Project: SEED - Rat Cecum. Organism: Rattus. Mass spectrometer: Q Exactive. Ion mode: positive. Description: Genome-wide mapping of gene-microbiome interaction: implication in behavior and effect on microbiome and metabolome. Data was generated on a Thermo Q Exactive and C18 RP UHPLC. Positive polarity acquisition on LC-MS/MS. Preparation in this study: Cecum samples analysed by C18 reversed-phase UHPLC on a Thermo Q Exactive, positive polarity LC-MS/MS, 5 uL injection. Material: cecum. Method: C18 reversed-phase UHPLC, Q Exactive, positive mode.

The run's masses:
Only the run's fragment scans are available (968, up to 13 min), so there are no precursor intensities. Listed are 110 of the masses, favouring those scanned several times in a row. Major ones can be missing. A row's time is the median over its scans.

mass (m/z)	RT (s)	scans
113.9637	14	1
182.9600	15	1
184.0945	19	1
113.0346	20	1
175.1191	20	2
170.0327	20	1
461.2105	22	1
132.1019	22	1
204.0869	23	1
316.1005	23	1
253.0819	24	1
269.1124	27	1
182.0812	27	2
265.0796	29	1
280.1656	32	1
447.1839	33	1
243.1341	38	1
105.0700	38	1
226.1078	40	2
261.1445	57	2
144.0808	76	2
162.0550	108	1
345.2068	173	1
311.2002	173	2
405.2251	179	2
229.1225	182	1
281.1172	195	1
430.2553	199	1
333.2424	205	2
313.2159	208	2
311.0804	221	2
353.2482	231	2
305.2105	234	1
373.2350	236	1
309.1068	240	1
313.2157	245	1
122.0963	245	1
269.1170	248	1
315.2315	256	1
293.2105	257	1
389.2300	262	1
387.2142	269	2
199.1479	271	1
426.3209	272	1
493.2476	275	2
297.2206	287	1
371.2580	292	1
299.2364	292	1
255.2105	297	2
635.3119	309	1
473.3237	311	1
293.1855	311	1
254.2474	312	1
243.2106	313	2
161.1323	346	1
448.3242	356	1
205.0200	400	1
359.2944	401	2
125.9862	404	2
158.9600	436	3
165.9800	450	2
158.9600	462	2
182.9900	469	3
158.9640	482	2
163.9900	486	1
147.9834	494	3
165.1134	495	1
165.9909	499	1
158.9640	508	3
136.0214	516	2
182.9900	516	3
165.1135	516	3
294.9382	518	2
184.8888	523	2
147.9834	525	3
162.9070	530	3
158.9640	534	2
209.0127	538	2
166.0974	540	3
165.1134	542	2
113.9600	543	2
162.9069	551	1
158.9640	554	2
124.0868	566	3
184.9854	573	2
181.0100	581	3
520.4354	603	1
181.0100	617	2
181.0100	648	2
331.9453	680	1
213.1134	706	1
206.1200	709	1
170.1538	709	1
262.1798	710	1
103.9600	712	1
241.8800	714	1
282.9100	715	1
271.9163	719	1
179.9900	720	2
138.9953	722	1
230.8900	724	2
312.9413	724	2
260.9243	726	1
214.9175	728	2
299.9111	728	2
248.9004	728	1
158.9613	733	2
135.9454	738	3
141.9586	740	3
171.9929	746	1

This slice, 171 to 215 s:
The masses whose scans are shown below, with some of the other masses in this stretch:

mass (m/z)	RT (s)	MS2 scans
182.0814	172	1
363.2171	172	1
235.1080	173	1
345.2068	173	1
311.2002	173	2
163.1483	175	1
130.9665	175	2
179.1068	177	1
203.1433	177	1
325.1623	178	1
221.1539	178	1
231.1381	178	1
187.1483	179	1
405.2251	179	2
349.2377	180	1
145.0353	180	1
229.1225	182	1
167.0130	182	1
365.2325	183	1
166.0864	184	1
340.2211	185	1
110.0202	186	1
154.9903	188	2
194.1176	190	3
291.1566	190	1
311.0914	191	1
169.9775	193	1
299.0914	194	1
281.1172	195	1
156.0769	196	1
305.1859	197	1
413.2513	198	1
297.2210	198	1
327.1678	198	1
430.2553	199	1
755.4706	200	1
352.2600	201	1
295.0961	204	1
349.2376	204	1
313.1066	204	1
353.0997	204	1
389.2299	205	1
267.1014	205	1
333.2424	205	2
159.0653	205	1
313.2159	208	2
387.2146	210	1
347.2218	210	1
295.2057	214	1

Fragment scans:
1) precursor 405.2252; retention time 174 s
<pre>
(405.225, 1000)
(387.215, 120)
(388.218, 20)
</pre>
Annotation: Ion C21H34NaO6+, likely [M+Na]+ of C21H34O6; structure open.
Structure candidates for C21H34O6 [M+Na]+, most likely first: 16% Sarcostin, CC(O)C1(O)CCC2(O)C3(O)CC=C4CC(O)CCC4(C)C3CC(O)C12C; 3% CC(O)C1(O)CCC2(O)C3CC=C4CC(O)CCC4(C)C3C(O)C2(O)C1C; 81% something else
Peak formulas, by exact mass: 405.225 = C21H34NaO6+ precursor; 387.215 = C21H32NaO5+ (H2O lost)

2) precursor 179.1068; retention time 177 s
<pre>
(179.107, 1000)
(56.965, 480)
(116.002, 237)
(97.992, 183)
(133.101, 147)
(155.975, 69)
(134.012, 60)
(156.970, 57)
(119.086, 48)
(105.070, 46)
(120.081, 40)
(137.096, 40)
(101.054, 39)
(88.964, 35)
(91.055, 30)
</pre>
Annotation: Composition C11H15O2+; not identified further. A better scan would help confirm this.

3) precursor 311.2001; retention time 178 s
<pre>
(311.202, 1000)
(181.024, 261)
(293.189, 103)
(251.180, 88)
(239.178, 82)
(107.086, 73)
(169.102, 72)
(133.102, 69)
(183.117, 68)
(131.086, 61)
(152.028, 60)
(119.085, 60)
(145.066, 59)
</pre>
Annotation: Tentative composition C21H27O2+.
Structure candidates for C21H26O2 [M+H]+, most likely first: 6% C=C1CC2C3CCC(=O)C3(C)CCC2C2(C)C1=CC(=O)C1CC12; 4% C=C=CC12CCC(=O)C=C1CCC1C3CCC(=O)C3(C)CCC12; 90% something else
Peak formulas, by exact mass: 311.202 = C21H27O2+ precursor; 293.189 = C21H25O+ (H2O lost); 251.180 = C19H23+ (C2H4O2 lost); 239.178 = C18H23+ (C3H4O2 lost); 183.117 = C14H15+ (C7H12O2 lost); 169.102 = C13H13+ (C8H14O2 lost); 133.102 = C10H13+ (C11H14O2 lost); 131.086 = C10H11+ (C11H16O2 lost); 119.085 = C9H11+ (C12H16O2 lost); 107.086 = C8H11+

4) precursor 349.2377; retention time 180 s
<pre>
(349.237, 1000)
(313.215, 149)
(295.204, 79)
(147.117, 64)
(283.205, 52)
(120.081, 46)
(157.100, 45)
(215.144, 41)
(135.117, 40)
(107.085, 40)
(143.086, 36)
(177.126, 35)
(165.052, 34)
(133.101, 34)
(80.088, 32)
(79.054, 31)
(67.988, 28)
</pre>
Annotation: By mass alone: 147.117 C11H15+, 143.086 C11H11+, 135.117 C10H15+, 133.101 C10H13+, 120.081 C8H10N+, 107.085 C8H11+, 79.054 C6H7+.

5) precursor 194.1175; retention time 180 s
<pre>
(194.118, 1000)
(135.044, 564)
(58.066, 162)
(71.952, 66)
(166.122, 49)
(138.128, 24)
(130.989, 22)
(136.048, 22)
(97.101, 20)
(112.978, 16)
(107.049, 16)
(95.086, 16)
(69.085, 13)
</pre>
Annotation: [M]+ of C11H16NO2; best candidate, uncertain: (4-carboxyphenyl)methyl-trimethylazanium, C[N+](C)(C)Cc1ccc(C(=O)O)cc1.
Structure candidates for C11H16NO2 [M]+, most likely first: 55% (4-carboxyphenyl)methyl-trimethylazanium, C[N+](C)(C)Cc1ccc(C(=O)O)cc1; 6% (3-carboxyphenyl)methyl-trimethylazanium, C[N+](C)(C)Cc1cccc(C(=O)O)c1; 39% something else
Peak formulas, by exact mass: 194.118 = C11H16NO2+ precursor; 166.122 = C10H16NO+ (CO lost); 138.128 = C9H16N+ (C2O2 lost); 135.044 = C8H7O2+ (C3H9N lost); 58.066 = C3H8N+ (C8H8O2 lost)

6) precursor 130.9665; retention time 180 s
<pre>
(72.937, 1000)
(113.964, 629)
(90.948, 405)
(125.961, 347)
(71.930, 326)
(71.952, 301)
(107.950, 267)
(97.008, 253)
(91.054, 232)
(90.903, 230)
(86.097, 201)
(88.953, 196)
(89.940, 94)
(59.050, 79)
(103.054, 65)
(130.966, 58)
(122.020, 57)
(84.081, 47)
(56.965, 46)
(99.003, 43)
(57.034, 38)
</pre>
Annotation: Likely inorganic or metal-containing ion.

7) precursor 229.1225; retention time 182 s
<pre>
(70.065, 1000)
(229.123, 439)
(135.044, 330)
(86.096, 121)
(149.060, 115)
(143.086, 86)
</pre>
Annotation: By mass alone: 143.086 C11H11+, 86.096 C5H12N+, 70.065 C4H8N+.

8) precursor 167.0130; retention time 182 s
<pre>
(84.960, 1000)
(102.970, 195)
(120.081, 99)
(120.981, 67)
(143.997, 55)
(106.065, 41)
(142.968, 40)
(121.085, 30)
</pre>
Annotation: Reads as calcium adduct ion (CaC5H7N2O2+).

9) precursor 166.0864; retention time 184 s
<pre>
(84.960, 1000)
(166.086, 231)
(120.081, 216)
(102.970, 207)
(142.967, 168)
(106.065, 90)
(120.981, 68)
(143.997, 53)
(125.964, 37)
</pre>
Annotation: Composition C9H12NO2+; not identified further. Much of the strong signal is not assigned to this ion.

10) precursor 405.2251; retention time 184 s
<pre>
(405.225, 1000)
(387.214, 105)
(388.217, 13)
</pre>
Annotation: Ion C21H34NaO6+, likely [M+Na]+ of C21H34O6; structure open.
Structure candidates for C21H34O6 [M+Na]+, most likely first: 16% Sarcostin, CC(O)C1(O)CCC2(O)C3(O)CC=C4CC(O)CCC4(C)C3CC(O)C12C; 3% CC(O)C1(O)CCC2(O)C3CC=C4CC(O)CCC4(C)C3C(O)C2(O)C1C; 81% something else
Peak formulas, by exact mass: 405.225 = C21H34NaO6+ precursor; 387.214 = C21H32NaO5+ (H2O lost)

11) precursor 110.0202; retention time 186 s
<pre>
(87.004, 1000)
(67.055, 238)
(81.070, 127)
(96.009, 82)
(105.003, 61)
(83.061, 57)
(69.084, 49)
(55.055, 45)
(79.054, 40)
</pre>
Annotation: Likely inorganic or metal-containing ion. A better scan would help confirm this.

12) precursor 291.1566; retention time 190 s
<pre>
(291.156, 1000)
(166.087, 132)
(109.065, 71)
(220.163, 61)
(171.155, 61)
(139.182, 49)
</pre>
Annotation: Tentative composition C15H24NaO4+. A better scan would help confirm this.

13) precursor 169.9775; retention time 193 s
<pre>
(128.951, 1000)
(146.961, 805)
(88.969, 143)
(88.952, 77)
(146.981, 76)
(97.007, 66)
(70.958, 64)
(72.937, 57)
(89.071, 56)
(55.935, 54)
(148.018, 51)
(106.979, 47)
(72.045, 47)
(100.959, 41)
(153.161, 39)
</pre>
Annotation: Likely inorganic or metal-containing ion.

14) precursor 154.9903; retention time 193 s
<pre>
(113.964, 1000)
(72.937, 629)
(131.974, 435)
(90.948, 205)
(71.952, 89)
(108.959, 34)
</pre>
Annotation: Likely inorganic or metal-containing ion.

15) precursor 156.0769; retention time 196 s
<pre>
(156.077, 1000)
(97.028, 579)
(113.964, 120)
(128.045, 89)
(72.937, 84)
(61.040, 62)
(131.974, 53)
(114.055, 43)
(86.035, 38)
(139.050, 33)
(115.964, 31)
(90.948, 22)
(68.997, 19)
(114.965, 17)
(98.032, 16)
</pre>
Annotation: Ion C6H10N3O2+, likely [M+H]+ of C6H9N3O2; structure open.
Structure candidates for C6H9N3O2 [M+H]+, most likely first: 34% 5-ethyl-2-imino-1,3-diazinane-4,6-dione, CCC1C(=O)NC(=N)NC1=O; 4% 2-amino-3,5,6,7a-tetrahydrofuro[2,3-d]pyrimidin-4-ol, NC1=NC2OCCC2=C(O)N1; 62% something else
Peak formulas, by exact mass: 156.077 = C6H10N3O2+ precursor; 139.050 = C6H7N2O2+ (NH3 lost); 128.045 = C4H6N3O2+ (C2H4 lost); 114.055 = C5H8NO2+ (CH2N2 lost); 97.028 = C5H5O2+ (CH5N3 lost)

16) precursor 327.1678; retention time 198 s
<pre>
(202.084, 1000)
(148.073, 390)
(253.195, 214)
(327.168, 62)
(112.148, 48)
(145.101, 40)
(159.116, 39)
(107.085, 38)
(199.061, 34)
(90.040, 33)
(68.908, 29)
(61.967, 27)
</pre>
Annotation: Tentative composition C17H24N2NaO3+.
Peak formulas, by exact mass: 327.168 = C17H24N2NaO3+ precursor; 202.084 = C10H13NNaO2+ (C7H11NO lost); 148.073 = C7H11NNaO+ (C10H13NO2 lost)

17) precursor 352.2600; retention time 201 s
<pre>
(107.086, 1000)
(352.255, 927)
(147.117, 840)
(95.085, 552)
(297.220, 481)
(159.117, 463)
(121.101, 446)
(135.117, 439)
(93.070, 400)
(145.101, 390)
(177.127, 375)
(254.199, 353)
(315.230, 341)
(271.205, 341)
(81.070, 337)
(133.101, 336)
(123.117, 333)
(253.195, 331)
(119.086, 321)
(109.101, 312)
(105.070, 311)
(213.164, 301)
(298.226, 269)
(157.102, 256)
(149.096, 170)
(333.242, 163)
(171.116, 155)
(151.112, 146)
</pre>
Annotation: Candidate ion formulas, none certain: C19H34N3O3+ 0.77. The first would be C19H33N3O3 as [M+H]+. If C19H34N3O3+: assigned product ions: 213.164 C16H21+, 177.127 C12H17O+, 171.116 C13H15+, 159.117 C12H15+, 157.102 C12H13+, 151.112 C10H15O+, 149.096 C10H13O+, 147.117 C11H15+, 145.101 C11H13+, 135.117 C10H15+, 133.101 C10H13+, 123.117 C9H15+, 121.101 C9H13+, 119.086 C9H11+, 109.101 C8H13+, 107.086 C8H11+, 105.070 C8H9+, 95.085 C7H11+, 93.070 C7H9+, 81.070 C6H9+.

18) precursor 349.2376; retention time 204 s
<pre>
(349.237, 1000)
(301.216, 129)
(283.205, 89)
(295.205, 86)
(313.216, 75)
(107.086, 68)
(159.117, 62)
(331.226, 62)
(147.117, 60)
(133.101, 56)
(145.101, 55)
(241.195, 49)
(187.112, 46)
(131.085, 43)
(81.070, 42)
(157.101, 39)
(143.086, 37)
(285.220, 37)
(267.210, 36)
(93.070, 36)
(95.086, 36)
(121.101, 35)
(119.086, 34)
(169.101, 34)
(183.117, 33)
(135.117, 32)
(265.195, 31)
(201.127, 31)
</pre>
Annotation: [M+H]+ of C21H32O4; best candidate, uncertain: Alfadolone, CC12CC(=O)C3C(CCC4CC(O)CCC43C)C1CCC2C(=O)CO.
Structure candidates for C21H32O4 [M+H]+, most likely first: 61% Alfadolone, CC12CC(=O)C3C(CCC4CC(O)CCC43C)C1CCC2C(=O)CO; 7% CC(=O)C1(O)CCC2C3CCC4CC(O)CCC4(C)C3C(=O)CC21C; 5% CC12CCCCC1CCC1C2C2CC3(C(O)O2)C(C(=O)CO)CCC13; 4% CC12CCC(O)CC1CCC1C2C(=O)CC2(C)C1CCC(=O)C2(C)O; 23% something else
Peak formulas, by exact mass: 349.237 = C21H33O4+ precursor; 331.226 = C21H31O3+ (H2O lost); 313.216 = C21H29O2+ (2 H2O lost); 301.216 = C20H29O2+ (CH4O2 lost); 295.205 = C21H27O+ (3 H2O lost); 285.220 = C20H29O+ (CH2O2 + H2O lost); 283.205 = C20H27O+; 267.210 = C20H27+; 265.195 = C20H25+; 241.195 = C18H25+ (C3H8O4 lost); 201.127 = C14H17O+ (C7H16O3 lost); 187.112 = C13H15O+ (C8H18O3 lost); 183.117 = C14H15+; 169.101 = C13H13+; 159.117 = C12H15+ (C9H18O4 lost); 157.101 = C12H13+ (C9H20O4 lost); 147.117 = C11H15+; 145.101 = C11H13+; 143.086 = C11H11+; 135.117 = C10H15+; 133.101 = C10H13+; 131.085 = C10H11+; 121.101 = C9H13+; 119.086 = C9H11+; 107.086 = C8H11+; 95.086 = C7H11+; 93.070 = C7H9+; 81.070 = C6H9+

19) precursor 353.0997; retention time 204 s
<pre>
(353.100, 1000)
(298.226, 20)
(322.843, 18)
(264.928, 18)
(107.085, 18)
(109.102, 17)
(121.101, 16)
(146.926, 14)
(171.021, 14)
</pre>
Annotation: Tentative composition C18H18NaO6+.

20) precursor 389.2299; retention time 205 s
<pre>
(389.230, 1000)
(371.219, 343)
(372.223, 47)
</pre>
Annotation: [M+Na]+ of C21H34O5; best candidate, uncertain: Arbaprostil, CCCCCC(C)(O)C=CC1C(O)CC(=O)C1CC=CCCCC(=O)O. Likely class: Fatty Acyls.
Structure candidates for C21H34O5 [M+Na]+, most likely first: 65% Arbaprostil, CCCCCC(C)(O)C=CC1C(O)CC(=O)C1CC=CCCCC(=O)O; 4% Prostaglandin E2 methyl ester, CCCCCC(O)C=CC1C(O)CC(=O)C1CC=CCCCC(=O)OC; 3% CCCCCC(O)C=CC1C(CCCCCCC(=O)O)=C(C=O)CC1O; 28% something else
Peak formulas, by exact mass: 389.230 = C21H34NaO5+ precursor; 371.219 = C21H32NaO4+ (H2O lost)

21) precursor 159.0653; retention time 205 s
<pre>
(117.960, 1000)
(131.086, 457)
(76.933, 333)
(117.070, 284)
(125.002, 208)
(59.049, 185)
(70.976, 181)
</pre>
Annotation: Tentative composition C7H11O4+. A better scan would help confirm this.

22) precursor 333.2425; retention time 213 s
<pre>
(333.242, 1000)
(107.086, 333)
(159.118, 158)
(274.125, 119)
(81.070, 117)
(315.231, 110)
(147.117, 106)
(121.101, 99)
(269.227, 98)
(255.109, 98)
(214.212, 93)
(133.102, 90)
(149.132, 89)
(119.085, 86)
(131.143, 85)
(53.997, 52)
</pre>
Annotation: [M+H]+ of C21H32O3; a weak lead is Alfaxalone, CC(=O)C1CCC2C3CCC4CC(O)CCC4(C)C3C(=O)CC12C or something close to it.
Structure candidates for C21H32O3 [M+H]+, most likely first: 34% Alfaxalone, CC(=O)C1CCC2C3CCC4CC(O)CCC4(C)C3C(=O)CC12C; 7% C=CC1(C)C=C2CCC3C(C)(CCC(O)C3(C)C(=O)OC)C2CC1; 5% CC(=O)C1CCC2C3CCC4CCC(O)CC4(C)C3C(=O)CC12C; 54% something else
Peak formulas, by exact mass: 333.242 = C21H33O3+ precursor; 315.231 = C21H31O2+ (H2O lost); 269.227 = C20H29+ (CH2O2 + H2O lost); 149.132 = C11H17+ (C10H16O3 lost); 147.117 = C11H15+ (C10H18O3 lost); 131.143 = C8H19O+; 121.101 = C9H13+; 119.085 = C9H11+; 107.086 = C8H11+; 81.070 = C6H9+

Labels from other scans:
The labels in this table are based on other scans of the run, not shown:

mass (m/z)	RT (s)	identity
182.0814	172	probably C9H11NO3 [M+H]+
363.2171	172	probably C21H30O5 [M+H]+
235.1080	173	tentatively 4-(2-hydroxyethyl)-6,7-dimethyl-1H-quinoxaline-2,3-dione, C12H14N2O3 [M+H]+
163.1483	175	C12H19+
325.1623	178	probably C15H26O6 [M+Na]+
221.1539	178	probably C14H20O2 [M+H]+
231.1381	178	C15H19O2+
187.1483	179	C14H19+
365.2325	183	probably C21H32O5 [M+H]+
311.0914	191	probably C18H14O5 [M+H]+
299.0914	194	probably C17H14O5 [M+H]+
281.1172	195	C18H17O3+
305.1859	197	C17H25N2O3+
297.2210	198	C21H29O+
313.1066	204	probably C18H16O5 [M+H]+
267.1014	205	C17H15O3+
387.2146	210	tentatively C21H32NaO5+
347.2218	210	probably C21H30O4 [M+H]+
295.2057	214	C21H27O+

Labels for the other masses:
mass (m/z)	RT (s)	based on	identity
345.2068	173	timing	probably [M+H-H2O]+ of the molecule that gives 363.2171 (C21H30O5)
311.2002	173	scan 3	tentatively C21H27O2+
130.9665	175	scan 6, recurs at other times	probably an inorganic or metal-containing ion (perhaps background, or a peak's tail)
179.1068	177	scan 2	probably C11H15O2+
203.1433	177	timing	probably [M+H-H2O]+ of the molecule that gives 221.1539 (C14H20O2)
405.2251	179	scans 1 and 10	probably C21H34O6 [M+Na]+
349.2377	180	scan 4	unlabelled
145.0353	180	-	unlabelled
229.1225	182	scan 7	unlabelled
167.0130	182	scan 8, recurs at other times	probably a calcium adduct ion (perhaps background, or a peak's tail)
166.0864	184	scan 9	probably C9H12NO2+ (the spectrum may be mixed)
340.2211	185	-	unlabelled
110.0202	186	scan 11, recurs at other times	probably an inorganic or metal-containing ion (perhaps background, or a peak's tail)
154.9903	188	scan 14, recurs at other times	probably an inorganic or metal-containing ion (perhaps background, or a peak's tail)
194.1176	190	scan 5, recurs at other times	tentatively (4-carboxyphenyl)methyl-trimethylazanium, C11H16NO2 [M]+, usually a lab contaminant (perhaps background, or a peak's tail)
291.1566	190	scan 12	tentatively C15H24NaO4+
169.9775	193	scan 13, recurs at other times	probably an inorganic or metal-containing ion (perhaps background, or a peak's tail)
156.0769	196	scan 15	probably C6H9N3O2 [M+H]+
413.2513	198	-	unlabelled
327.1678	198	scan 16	tentatively C17H24N2NaO3+
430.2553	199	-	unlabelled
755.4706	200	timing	probably [2M+Na]+ of the molecule that gives 389.2299 (tentatively Arbaprostil)
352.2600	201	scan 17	unlabelled
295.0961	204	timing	probably [M+H-H2O]+ of the molecule that gives 313.1066 (C18H16O5)
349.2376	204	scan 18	tentatively Alfadolone, C21H32O4 [M+H]+
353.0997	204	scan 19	tentatively C18H18NaO6+
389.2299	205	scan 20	tentatively Arbaprostil, C21H34O5 [M+Na]+
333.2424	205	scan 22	tentatively Alfaxalone or an isomer, C21H32O3 [M+H]+
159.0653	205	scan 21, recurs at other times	tentatively C7H11O4+ (perhaps background, or a peak's tail)
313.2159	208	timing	probably [M+H-2H2O]+ of the molecule that gives 349.2376 (tentatively Alfadolone)

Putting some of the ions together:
- At 172 s, 2 masses probably come from one molecule, C21H30O5: 363.2171 [M+H]+ and 345.2068 [M+H-H2O]+.
- At 178 s, 2 masses probably come from one molecule, C14H20O2: 221.1539 [M+H]+ and 203.1433 [M+H-H2O]+.
- At 204 s, 2 masses probably come from one molecule, tentatively Alfadolone (C21H32O4): 349.2376 [M+H]+ and 313.2159 [M+H-2H2O]+.
- At 204 s, 2 masses probably come from one molecule, C18H16O5: 313.1066 [M+H]+ and 295.0961 [M+H-H2O]+.
- At 205 s, 2 masses probably come from one molecule, tentatively Arbaprostil (C21H34O5): 389.2299 [M+Na]+ and 755.4706 [2M+Na]+.